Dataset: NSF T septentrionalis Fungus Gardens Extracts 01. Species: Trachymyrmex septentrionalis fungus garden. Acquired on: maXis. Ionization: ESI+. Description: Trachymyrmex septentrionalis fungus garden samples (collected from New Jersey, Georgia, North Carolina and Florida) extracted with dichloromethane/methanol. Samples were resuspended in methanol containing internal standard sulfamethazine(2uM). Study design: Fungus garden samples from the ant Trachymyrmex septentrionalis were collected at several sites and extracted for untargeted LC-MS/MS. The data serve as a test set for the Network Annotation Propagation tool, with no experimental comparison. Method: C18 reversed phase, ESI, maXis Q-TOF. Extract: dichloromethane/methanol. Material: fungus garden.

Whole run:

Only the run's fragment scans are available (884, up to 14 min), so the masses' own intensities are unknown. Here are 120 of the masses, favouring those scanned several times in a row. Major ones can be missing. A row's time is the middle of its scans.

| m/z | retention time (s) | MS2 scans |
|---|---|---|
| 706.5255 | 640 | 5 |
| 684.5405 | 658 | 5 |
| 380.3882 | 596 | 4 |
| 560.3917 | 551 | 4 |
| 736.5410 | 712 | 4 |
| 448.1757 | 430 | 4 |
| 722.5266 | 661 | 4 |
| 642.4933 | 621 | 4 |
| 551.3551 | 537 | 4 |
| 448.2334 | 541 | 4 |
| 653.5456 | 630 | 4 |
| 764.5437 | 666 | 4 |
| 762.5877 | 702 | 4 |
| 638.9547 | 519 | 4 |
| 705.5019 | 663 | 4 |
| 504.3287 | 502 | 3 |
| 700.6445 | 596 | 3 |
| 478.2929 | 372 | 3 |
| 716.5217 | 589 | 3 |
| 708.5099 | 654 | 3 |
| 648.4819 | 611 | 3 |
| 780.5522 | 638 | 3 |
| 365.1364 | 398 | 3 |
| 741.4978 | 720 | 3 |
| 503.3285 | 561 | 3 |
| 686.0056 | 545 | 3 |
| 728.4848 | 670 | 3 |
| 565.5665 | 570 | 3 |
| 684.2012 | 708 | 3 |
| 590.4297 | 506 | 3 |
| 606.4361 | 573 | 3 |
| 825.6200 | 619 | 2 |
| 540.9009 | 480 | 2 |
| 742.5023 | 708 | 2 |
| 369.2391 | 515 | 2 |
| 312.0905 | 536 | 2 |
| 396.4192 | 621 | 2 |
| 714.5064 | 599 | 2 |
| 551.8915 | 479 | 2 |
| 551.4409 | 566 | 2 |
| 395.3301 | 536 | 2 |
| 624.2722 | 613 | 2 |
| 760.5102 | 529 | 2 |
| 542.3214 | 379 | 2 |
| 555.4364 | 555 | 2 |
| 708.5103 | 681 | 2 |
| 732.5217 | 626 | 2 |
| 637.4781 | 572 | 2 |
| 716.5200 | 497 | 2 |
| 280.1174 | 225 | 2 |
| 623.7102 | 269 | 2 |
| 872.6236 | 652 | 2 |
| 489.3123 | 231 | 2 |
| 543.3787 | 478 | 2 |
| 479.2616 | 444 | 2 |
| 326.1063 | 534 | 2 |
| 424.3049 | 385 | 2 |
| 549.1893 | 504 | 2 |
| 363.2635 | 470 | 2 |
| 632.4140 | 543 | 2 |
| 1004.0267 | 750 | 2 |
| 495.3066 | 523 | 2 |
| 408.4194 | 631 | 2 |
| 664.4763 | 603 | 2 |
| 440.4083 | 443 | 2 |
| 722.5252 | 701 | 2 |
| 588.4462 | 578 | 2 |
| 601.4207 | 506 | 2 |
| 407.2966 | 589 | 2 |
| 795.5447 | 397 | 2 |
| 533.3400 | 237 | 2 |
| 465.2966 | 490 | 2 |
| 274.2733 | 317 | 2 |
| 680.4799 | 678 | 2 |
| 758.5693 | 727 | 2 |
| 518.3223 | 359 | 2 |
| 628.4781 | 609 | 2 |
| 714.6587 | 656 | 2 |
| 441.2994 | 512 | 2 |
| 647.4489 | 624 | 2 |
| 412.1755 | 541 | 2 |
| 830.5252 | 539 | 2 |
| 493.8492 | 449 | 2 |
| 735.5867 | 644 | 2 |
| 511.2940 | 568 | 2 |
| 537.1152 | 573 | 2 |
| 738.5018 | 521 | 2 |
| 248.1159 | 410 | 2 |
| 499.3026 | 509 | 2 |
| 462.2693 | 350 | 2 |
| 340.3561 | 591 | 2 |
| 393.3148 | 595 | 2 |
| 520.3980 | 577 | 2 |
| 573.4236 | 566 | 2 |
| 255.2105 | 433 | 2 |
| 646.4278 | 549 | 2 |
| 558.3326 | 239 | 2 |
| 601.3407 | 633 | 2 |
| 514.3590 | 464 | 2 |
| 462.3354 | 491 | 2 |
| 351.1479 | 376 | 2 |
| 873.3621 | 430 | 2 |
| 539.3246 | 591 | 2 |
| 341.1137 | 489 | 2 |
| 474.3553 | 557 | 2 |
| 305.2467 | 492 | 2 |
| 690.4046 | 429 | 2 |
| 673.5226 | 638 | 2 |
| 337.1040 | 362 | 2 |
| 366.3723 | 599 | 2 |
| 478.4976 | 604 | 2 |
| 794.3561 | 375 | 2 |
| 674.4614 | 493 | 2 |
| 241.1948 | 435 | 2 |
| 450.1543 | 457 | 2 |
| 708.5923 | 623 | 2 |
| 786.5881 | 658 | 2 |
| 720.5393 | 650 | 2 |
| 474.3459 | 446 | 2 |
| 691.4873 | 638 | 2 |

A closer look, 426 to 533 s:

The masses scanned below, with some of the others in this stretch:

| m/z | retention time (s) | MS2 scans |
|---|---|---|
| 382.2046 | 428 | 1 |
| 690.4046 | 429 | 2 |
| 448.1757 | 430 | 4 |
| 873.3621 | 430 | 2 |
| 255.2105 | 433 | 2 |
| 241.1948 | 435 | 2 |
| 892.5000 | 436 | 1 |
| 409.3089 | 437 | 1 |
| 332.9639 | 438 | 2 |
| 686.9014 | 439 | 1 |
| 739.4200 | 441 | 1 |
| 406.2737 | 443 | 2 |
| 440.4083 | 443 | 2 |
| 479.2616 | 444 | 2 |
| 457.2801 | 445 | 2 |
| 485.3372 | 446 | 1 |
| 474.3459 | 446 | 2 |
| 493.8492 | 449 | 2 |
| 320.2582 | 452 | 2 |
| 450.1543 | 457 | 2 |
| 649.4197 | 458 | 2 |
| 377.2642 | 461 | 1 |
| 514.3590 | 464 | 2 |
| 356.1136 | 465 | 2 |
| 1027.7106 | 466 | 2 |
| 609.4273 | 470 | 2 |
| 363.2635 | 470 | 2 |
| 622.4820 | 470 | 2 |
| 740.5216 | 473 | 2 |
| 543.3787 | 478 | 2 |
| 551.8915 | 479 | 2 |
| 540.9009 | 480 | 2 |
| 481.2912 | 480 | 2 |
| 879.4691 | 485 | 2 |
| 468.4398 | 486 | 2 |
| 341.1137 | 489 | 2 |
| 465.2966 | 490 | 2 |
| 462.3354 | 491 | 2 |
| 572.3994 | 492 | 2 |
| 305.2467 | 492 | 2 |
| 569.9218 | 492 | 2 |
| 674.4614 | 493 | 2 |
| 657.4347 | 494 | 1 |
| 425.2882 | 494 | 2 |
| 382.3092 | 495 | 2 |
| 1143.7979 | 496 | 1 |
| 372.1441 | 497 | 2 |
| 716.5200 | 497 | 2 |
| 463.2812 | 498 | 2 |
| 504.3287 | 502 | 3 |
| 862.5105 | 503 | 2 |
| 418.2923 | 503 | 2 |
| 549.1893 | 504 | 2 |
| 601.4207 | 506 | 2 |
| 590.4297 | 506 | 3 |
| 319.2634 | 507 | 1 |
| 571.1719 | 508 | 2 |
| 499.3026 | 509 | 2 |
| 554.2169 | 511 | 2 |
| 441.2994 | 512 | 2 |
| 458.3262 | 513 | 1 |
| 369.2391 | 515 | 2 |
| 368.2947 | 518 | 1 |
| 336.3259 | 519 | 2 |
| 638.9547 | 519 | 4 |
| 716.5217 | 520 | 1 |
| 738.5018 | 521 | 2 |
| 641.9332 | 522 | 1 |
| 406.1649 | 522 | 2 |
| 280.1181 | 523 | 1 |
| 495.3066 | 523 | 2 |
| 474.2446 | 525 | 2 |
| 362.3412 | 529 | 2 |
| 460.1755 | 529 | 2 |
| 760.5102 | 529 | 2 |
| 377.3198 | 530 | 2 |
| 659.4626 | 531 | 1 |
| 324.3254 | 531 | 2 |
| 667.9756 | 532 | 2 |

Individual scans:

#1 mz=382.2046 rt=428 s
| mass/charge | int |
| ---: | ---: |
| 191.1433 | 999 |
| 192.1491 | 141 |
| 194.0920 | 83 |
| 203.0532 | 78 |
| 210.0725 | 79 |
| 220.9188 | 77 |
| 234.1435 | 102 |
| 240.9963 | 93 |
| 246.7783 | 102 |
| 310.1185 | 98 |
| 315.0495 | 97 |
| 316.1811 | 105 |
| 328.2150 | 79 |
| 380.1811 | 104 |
Ion formula probably C20H32NO4S+. Estimated probability 0.61.
Fragment ions: 234.1435: C15H22S+• | 203.0532: C12H11OS+ | 191.1433: C13H19O+ (loss of C7H13NO3S)

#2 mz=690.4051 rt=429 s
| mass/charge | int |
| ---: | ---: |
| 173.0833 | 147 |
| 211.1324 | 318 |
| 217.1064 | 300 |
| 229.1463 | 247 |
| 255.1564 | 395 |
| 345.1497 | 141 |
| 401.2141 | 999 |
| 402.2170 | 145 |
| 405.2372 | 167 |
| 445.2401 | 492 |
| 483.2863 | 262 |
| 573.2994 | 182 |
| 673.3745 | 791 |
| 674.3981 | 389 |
The ion is C34H60NO13+. This scan alone may not settle the call.

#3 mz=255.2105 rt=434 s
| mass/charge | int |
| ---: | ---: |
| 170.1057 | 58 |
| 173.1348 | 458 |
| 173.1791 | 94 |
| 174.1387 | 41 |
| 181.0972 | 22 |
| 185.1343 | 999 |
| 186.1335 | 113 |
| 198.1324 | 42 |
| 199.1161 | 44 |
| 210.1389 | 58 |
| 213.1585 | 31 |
Ion formula probably C19H27+. Possibly formed in the source.

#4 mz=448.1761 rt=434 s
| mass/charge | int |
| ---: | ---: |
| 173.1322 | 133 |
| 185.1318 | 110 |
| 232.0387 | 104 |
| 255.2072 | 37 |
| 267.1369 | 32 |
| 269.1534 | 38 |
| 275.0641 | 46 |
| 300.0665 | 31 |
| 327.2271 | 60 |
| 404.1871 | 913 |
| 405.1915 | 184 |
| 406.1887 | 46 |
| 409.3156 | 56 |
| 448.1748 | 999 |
Precursor loses CO2 to 404.1871.

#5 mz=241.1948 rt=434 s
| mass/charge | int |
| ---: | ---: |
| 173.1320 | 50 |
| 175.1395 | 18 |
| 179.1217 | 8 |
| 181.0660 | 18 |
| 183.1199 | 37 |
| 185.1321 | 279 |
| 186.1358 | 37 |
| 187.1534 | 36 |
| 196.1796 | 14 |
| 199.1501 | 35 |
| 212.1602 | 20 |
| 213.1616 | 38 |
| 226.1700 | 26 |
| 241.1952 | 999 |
Ion formula probably C18H25+. This scan alone may not settle the call. Estimated probability 0.72.
Fragment ions: 241.1952: C18H25+ precursor | 185.1321: C14H17+ (loss of C4H8) | 173.1320: C13H17+ (loss of C5H8)

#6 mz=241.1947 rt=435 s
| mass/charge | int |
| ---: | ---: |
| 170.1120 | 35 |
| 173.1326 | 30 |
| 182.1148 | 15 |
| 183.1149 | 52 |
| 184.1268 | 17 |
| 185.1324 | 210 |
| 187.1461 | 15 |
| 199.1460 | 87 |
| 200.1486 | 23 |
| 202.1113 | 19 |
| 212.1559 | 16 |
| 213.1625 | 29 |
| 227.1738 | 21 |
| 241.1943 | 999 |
Ion formula probably C18H25+.

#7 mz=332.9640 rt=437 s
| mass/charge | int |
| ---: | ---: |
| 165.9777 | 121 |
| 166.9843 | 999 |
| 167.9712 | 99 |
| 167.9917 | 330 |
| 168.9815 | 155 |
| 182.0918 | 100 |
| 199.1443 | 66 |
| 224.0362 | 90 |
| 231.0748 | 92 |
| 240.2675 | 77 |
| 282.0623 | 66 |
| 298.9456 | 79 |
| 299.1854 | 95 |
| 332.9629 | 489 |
Likely inorganic or metal-containing ion. This scan alone may not settle the call. Estimated probability 0.71.

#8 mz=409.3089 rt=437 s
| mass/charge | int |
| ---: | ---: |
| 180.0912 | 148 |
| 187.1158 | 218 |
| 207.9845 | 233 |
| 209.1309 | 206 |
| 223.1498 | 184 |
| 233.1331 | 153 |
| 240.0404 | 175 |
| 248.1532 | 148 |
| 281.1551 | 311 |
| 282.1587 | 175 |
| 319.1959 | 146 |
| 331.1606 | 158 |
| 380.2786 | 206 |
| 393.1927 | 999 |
Ion formula probably C28H41O2+. This scan alone may not settle the call. Some main peaks are unassigned, so the spectrum may be mixed.

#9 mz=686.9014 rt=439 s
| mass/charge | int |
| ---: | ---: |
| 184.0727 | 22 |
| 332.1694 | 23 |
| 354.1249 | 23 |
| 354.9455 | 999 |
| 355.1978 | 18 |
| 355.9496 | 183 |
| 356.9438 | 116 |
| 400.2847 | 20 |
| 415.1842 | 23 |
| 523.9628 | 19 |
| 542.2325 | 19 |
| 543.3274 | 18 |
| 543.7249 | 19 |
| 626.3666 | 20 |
Likely inorganic or metal-containing ion. Estimated probability 0.80.

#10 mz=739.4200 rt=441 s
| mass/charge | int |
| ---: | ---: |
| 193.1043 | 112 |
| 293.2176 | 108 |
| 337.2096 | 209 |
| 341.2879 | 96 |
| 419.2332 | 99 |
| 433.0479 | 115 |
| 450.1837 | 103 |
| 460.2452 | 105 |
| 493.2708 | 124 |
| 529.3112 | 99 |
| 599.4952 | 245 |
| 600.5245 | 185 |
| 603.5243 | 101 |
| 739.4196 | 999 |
Ion formula probably C37H64NaO13+. Another ion of the same compound would help confirm this.

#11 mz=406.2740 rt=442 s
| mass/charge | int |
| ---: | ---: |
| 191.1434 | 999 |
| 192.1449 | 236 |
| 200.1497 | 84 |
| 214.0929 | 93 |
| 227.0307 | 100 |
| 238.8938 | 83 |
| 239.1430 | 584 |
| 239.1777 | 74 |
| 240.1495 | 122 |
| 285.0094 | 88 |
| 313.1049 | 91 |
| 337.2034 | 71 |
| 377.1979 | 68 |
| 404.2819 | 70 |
Ion formula probably C27H36NO2+. This scan alone may not settle the call. Estimated probability 0.71.
Fragment ions: 240.1495: C17H20O+• | 239.1430: C17H19O+ (loss of C10H17NO) | 191.1434: C13H19O+

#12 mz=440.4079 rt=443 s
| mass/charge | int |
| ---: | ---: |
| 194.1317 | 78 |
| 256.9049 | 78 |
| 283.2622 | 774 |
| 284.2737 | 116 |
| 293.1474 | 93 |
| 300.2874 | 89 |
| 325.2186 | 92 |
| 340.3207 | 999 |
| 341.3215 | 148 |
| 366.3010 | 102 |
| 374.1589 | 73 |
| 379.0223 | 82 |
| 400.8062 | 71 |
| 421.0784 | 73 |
Ion formula probably C27H54NO3+. This scan alone may not settle the call. Estimated probability 0.88.
Fragment ions: 340.3207: C21H42NO2+ (loss of C6H12O) | 283.2622: C18H35O2+ (loss of C9H19NO)

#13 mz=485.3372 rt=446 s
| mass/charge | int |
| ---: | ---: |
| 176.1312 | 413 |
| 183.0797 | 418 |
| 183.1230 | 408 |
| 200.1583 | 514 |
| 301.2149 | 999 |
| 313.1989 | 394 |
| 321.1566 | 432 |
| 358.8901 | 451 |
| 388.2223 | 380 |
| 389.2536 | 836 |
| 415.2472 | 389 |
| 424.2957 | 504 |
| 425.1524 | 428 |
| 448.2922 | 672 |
Ion formula probably C29H45N2O4+. Some main peaks are unassigned, so the spectrum may be mixed.

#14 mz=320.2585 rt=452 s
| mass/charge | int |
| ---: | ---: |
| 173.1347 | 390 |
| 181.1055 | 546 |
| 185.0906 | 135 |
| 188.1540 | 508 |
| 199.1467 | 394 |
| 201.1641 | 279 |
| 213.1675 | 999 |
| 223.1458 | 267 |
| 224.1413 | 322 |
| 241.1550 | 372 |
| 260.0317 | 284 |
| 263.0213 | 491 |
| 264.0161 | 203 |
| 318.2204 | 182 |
Ion formula probably C20H34NO2+. Some main peaks are unassigned, so the spectrum may be mixed.

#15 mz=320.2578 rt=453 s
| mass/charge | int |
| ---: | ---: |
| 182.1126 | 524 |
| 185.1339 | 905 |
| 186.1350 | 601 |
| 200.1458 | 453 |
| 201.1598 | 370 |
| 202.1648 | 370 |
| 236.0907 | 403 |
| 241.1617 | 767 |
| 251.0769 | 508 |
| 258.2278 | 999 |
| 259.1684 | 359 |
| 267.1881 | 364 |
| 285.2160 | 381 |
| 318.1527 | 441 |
Ion formula probably C20H34NO2+. Some main peaks are unassigned, so the spectrum may be mixed.

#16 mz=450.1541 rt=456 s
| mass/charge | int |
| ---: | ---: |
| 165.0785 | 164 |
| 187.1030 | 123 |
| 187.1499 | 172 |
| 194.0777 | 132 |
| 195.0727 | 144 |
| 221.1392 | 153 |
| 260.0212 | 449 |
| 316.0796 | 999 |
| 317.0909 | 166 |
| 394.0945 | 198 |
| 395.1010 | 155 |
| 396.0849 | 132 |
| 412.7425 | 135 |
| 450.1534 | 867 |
Ion formula probably C26H28NO2S2+. This scan alone may not settle the call. Estimated probability 0.69.
Fragment ions: 450.1534: C26H28NO2S2+ precursor | 395.1010: C22H21NO2S2+• | 394.0945: C22H20NO2S2+ (loss of C4H8) | 317.0909: C17H19NOS2+• | 316.0796: C20H14NOS+ (loss of C6H14OS) | 165.0785: C9H11NO2+•

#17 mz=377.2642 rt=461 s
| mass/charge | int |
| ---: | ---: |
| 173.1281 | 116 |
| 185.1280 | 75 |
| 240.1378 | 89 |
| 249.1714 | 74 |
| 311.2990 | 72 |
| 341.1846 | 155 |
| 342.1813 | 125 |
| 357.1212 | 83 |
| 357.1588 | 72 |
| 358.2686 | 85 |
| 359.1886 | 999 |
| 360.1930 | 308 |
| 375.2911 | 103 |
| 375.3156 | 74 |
Ion formula probably C21H38NaO4+. Another ion of the same compound would help confirm this. Some main peaks are unassigned, so the spectrum may be mixed.

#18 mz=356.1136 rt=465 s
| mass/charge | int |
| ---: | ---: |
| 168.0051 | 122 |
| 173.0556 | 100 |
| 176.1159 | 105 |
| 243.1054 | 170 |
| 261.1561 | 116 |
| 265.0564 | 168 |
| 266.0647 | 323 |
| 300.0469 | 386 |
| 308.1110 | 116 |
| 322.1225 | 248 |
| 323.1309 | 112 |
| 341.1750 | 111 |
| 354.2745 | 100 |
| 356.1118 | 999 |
Ion formula probably C20H22NOS2+. This scan alone may not settle the call.

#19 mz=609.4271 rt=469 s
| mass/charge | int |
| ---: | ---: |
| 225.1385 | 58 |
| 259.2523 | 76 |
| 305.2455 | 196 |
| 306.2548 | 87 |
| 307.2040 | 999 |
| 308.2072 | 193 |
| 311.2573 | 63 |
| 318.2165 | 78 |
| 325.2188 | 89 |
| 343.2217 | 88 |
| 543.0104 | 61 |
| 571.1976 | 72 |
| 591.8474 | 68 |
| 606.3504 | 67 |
Ion formula probably C40H58NaO3+. Another ion of the same compound would help confirm this. Estimated probability 0.86.
Fragment ions: 311.2573: C19H35O3+ | 305.2455: C18H34NaO2+

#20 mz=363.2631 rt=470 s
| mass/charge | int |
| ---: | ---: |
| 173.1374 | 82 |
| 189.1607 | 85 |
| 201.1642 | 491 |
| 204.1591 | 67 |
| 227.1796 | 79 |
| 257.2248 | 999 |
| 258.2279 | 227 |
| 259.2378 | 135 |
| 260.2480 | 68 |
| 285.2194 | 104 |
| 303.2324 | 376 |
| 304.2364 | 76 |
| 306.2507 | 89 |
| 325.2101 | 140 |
Ion formula probably C21H35N2O3+. This scan alone may not settle the call.

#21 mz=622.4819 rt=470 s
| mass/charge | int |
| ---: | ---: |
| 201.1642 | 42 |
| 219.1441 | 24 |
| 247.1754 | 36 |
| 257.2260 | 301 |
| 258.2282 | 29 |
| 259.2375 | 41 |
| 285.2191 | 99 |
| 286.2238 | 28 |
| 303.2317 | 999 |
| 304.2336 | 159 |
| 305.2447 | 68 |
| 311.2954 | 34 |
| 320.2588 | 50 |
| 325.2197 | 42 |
The ion is C40H64NO4+. This scan alone may not settle the call. Estimated probability 0.92.
Fragment ions: 320.2588: C20H34NO2+ | 303.2317: C20H31O2+ | 257.2260: C19H29+ | 201.1642: C15H21+

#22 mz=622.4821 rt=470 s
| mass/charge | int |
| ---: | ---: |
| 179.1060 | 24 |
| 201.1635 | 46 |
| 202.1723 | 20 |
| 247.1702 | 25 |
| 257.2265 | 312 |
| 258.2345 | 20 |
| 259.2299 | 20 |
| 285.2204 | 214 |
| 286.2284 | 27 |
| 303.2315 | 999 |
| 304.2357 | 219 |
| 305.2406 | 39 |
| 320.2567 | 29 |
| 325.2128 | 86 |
The ion is C40H64NO4+. This scan alone may not settle the call. Estimated probability 0.92.
Fragment ions: 303.2315: C20H31O2+ | 285.2204: C20H29O+ | 257.2265: C19H29+ | 201.1635: C15H21+

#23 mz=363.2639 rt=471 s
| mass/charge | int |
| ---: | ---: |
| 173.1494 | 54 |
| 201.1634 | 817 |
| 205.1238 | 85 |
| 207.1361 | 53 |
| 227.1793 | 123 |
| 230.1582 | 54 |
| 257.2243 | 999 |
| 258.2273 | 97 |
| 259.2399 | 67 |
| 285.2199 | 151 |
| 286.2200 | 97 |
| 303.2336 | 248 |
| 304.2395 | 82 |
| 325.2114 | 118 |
Ion formula probably C21H35N2O3+. This scan alone may not settle the call.

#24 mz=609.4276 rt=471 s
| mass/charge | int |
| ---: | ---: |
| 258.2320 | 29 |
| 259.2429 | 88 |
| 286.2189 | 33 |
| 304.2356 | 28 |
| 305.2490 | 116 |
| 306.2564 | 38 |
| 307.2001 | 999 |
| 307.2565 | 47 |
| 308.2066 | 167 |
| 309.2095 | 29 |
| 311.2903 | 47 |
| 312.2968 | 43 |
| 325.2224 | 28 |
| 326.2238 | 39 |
Ion formula probably C40H58NaO3+. Another ion of the same compound would help confirm this. Some main peaks are unassigned, so the spectrum may be mixed.

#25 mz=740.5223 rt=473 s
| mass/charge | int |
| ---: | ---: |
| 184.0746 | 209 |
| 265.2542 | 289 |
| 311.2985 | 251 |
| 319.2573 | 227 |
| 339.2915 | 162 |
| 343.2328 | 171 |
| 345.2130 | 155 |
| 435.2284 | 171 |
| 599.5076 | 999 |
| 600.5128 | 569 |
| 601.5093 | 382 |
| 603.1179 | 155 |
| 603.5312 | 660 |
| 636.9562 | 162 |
The ion is C41H75NO8P+.

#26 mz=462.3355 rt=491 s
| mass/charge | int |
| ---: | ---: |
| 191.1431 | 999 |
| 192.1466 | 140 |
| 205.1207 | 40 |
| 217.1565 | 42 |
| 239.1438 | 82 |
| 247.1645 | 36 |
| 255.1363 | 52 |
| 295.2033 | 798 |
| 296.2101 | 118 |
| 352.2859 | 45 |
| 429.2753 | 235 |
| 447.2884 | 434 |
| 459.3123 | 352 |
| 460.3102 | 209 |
Likely formula C31H40O2 ([M+NH4]+, ion C31H44NO2+).

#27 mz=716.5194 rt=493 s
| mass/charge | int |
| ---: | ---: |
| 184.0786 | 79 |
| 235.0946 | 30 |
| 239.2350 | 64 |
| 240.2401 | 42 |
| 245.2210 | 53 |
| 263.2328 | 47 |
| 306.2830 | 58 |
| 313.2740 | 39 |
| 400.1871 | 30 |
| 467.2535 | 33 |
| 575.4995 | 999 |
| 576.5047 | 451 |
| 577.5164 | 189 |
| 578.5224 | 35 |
The ion is C39H75NO8P+.

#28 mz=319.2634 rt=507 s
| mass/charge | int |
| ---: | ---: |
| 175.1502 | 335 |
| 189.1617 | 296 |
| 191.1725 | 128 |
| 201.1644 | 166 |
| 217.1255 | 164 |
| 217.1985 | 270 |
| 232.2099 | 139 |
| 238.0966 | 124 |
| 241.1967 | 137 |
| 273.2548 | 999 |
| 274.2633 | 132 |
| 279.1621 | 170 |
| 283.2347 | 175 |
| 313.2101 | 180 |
The ion is C21H35O2+. This scan alone may not settle the call. Some main peaks are unassigned, so the spectrum may be mixed.

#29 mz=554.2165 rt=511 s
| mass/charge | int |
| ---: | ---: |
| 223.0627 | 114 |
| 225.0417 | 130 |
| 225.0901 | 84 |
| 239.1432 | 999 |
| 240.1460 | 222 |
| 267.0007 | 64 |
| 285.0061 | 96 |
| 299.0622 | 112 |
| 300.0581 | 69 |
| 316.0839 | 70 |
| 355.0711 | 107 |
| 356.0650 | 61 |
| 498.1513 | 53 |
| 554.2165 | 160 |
Formula candidates: C25H36N3O9S+ 0.08.

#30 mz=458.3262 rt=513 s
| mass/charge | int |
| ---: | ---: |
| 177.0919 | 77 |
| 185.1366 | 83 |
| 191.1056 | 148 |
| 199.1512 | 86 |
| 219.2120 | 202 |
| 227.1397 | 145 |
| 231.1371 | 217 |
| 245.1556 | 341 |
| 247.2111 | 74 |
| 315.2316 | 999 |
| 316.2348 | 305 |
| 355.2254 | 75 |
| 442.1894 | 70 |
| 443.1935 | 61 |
Ion formula probably C28H44NO4+. This scan alone may not settle the call. Estimated probability 0.80.
Ranked candidates for C28H40O4 [M+NH4]+: Jiangxienone, CC(C)C(C)C=CC(C)C1CCC2C(=CC(=O)OC3(C)CCC=CC3=O)C(=O)CCC21C 14% | something else 86%
Fragment ions: 355.2254: C23H31O3+ (loss of C5H13NO) | 315.2316: C21H31O2+ (loss of C7H13NO2) | 231.1371: C15H19O2+ | 191.1056: C12H15O2+

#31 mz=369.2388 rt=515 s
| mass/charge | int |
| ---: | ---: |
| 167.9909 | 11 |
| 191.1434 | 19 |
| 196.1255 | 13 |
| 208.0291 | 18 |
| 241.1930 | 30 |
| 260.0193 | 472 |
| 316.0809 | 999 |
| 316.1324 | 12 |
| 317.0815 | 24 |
Ion formula probably C22H34NaO3+. Another ion of the same compound would help confirm this. Some main peaks are unassigned, so the spectrum may be mixed.

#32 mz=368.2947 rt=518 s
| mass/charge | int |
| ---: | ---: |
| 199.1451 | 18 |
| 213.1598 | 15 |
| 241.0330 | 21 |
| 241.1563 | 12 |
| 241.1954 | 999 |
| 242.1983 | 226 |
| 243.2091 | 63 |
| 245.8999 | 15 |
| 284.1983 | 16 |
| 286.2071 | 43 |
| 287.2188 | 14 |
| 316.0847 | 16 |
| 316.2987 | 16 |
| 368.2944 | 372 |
Formula candidates: C25H38NO+ 0.57. If right, neutral C25H37NO, [M+H]+.

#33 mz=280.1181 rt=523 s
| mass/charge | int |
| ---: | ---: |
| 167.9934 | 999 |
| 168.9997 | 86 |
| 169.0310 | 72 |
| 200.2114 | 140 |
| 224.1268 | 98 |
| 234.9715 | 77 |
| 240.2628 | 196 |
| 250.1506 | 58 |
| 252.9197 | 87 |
Ion formula probably C15H22NS2+. This scan alone may not settle the call. Estimated probability 0.71.
Fragment ions: 167.9934: C7H6NS2+ (loss of C8H16)

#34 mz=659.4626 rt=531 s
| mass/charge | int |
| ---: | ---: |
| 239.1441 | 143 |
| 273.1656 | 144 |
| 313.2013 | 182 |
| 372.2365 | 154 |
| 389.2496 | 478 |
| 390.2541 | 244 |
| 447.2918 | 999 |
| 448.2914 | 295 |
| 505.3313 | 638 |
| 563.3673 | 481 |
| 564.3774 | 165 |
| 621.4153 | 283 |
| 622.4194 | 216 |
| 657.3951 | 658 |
Ion formula probably C36H68O8P+. Another ion of the same compound would help confirm this.

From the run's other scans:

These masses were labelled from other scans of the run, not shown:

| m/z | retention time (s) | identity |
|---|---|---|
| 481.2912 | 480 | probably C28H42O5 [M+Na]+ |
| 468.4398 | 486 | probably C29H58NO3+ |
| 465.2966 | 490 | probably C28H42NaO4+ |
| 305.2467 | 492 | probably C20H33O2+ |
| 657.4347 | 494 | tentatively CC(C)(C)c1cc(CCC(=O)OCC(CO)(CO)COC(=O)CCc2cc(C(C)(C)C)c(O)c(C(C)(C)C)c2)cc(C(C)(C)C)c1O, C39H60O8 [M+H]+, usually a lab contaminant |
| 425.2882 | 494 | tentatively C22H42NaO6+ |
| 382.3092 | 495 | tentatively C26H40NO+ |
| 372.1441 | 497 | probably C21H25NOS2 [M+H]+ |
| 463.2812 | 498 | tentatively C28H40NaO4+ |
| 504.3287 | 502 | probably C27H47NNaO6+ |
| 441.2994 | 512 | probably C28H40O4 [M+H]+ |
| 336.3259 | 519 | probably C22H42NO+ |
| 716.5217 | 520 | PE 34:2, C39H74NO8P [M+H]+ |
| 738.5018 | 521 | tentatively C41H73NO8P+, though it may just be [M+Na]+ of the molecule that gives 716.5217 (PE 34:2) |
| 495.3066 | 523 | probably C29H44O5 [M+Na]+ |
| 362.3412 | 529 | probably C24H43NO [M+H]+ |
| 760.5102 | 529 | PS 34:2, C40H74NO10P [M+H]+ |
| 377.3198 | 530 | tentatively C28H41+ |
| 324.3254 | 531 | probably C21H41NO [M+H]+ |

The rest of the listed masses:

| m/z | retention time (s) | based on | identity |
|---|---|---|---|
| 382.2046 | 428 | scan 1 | tentatively C20H32NO4S+ |
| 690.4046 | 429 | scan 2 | probably C34H60NO13+ |
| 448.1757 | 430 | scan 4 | unknown |
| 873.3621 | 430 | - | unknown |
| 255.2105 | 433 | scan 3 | tentatively C19H27+ |
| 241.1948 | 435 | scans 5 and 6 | tentatively C18H25+ |
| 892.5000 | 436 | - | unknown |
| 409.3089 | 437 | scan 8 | tentatively C28H41O2+ (the spectrum may be mixed) |
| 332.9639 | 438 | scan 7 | probably an inorganic or metal-containing ion |
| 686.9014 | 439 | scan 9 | probably an inorganic or metal-containing ion |
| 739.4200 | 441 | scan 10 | tentatively C37H64NaO13+ |
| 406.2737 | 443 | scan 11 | tentatively C27H36NO2+ |
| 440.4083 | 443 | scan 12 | tentatively C27H54NO3+ |
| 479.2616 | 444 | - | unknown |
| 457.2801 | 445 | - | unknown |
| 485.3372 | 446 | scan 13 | tentatively C29H45N2O4+ (the spectrum may be mixed) |
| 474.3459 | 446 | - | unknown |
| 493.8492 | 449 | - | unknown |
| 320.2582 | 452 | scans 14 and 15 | tentatively C20H34NO2+ (the spectrum may be mixed) |
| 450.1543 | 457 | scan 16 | tentatively C26H28NO2S2+ |
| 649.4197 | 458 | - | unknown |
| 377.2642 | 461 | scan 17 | tentatively C21H38NaO4+ (the spectrum may be mixed) |
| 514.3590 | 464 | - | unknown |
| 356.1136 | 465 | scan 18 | tentatively C20H22NOS2+ |
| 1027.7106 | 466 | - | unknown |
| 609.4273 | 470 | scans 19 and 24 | tentatively C40H58NaO3+ |
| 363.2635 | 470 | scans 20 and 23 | tentatively C21H35N2O3+ |
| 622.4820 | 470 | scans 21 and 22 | probably C40H64NO4+ |
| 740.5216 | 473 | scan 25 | probably C41H75NO8P+ |
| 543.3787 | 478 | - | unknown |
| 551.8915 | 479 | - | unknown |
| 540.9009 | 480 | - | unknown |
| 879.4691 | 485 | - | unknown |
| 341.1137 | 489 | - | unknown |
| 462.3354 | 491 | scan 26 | probably C31H40O2 [M+NH4]+ |
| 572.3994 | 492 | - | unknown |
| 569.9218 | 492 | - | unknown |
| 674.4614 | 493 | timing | probably [M+NH4]+ of the molecule that gives 657.4347 (C39H60O8), usually a lab contaminant |
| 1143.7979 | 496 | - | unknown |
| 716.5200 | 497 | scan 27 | probably C39H75NO8P+ |
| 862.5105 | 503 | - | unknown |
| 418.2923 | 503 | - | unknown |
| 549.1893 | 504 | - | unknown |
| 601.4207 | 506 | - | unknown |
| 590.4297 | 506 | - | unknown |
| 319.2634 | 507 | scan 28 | probably C21H35O2+ (the spectrum may be mixed) |
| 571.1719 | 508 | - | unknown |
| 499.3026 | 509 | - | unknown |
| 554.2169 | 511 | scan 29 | unknown |
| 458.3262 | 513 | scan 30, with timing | probably [M+NH4]+ of the molecule that gives 441.2994 (C28H40O4) |
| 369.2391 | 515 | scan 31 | tentatively C22H34NaO3+ (the spectrum may be mixed) |
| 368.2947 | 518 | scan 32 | unknown |
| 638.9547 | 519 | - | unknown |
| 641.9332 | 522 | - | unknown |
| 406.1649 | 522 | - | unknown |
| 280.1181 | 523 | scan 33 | tentatively C15H22NS2+ |
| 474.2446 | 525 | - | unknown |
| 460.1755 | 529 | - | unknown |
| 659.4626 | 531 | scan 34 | tentatively C36H68O8P+ |
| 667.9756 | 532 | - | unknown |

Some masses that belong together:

- At 494 s, 2 masses probably come from one molecule, tentatively CC(C)(C)c1cc(CCC(=O)OCC(CO)(CO)COC(=O)CCc2cc(C(C)(C)C)c(O)c(C(C)(C)C)c2)cc(C(C)(C)C)c1O (C39H60O8), usually a lab contaminant: 657.4347 [M+H]+ and 674.4614 [M+NH4]+.
- At 512 s, 2 masses probably come from one molecule, C28H40O4: 441.2994 [M+H]+ and 458.3262 [M+NH4]+.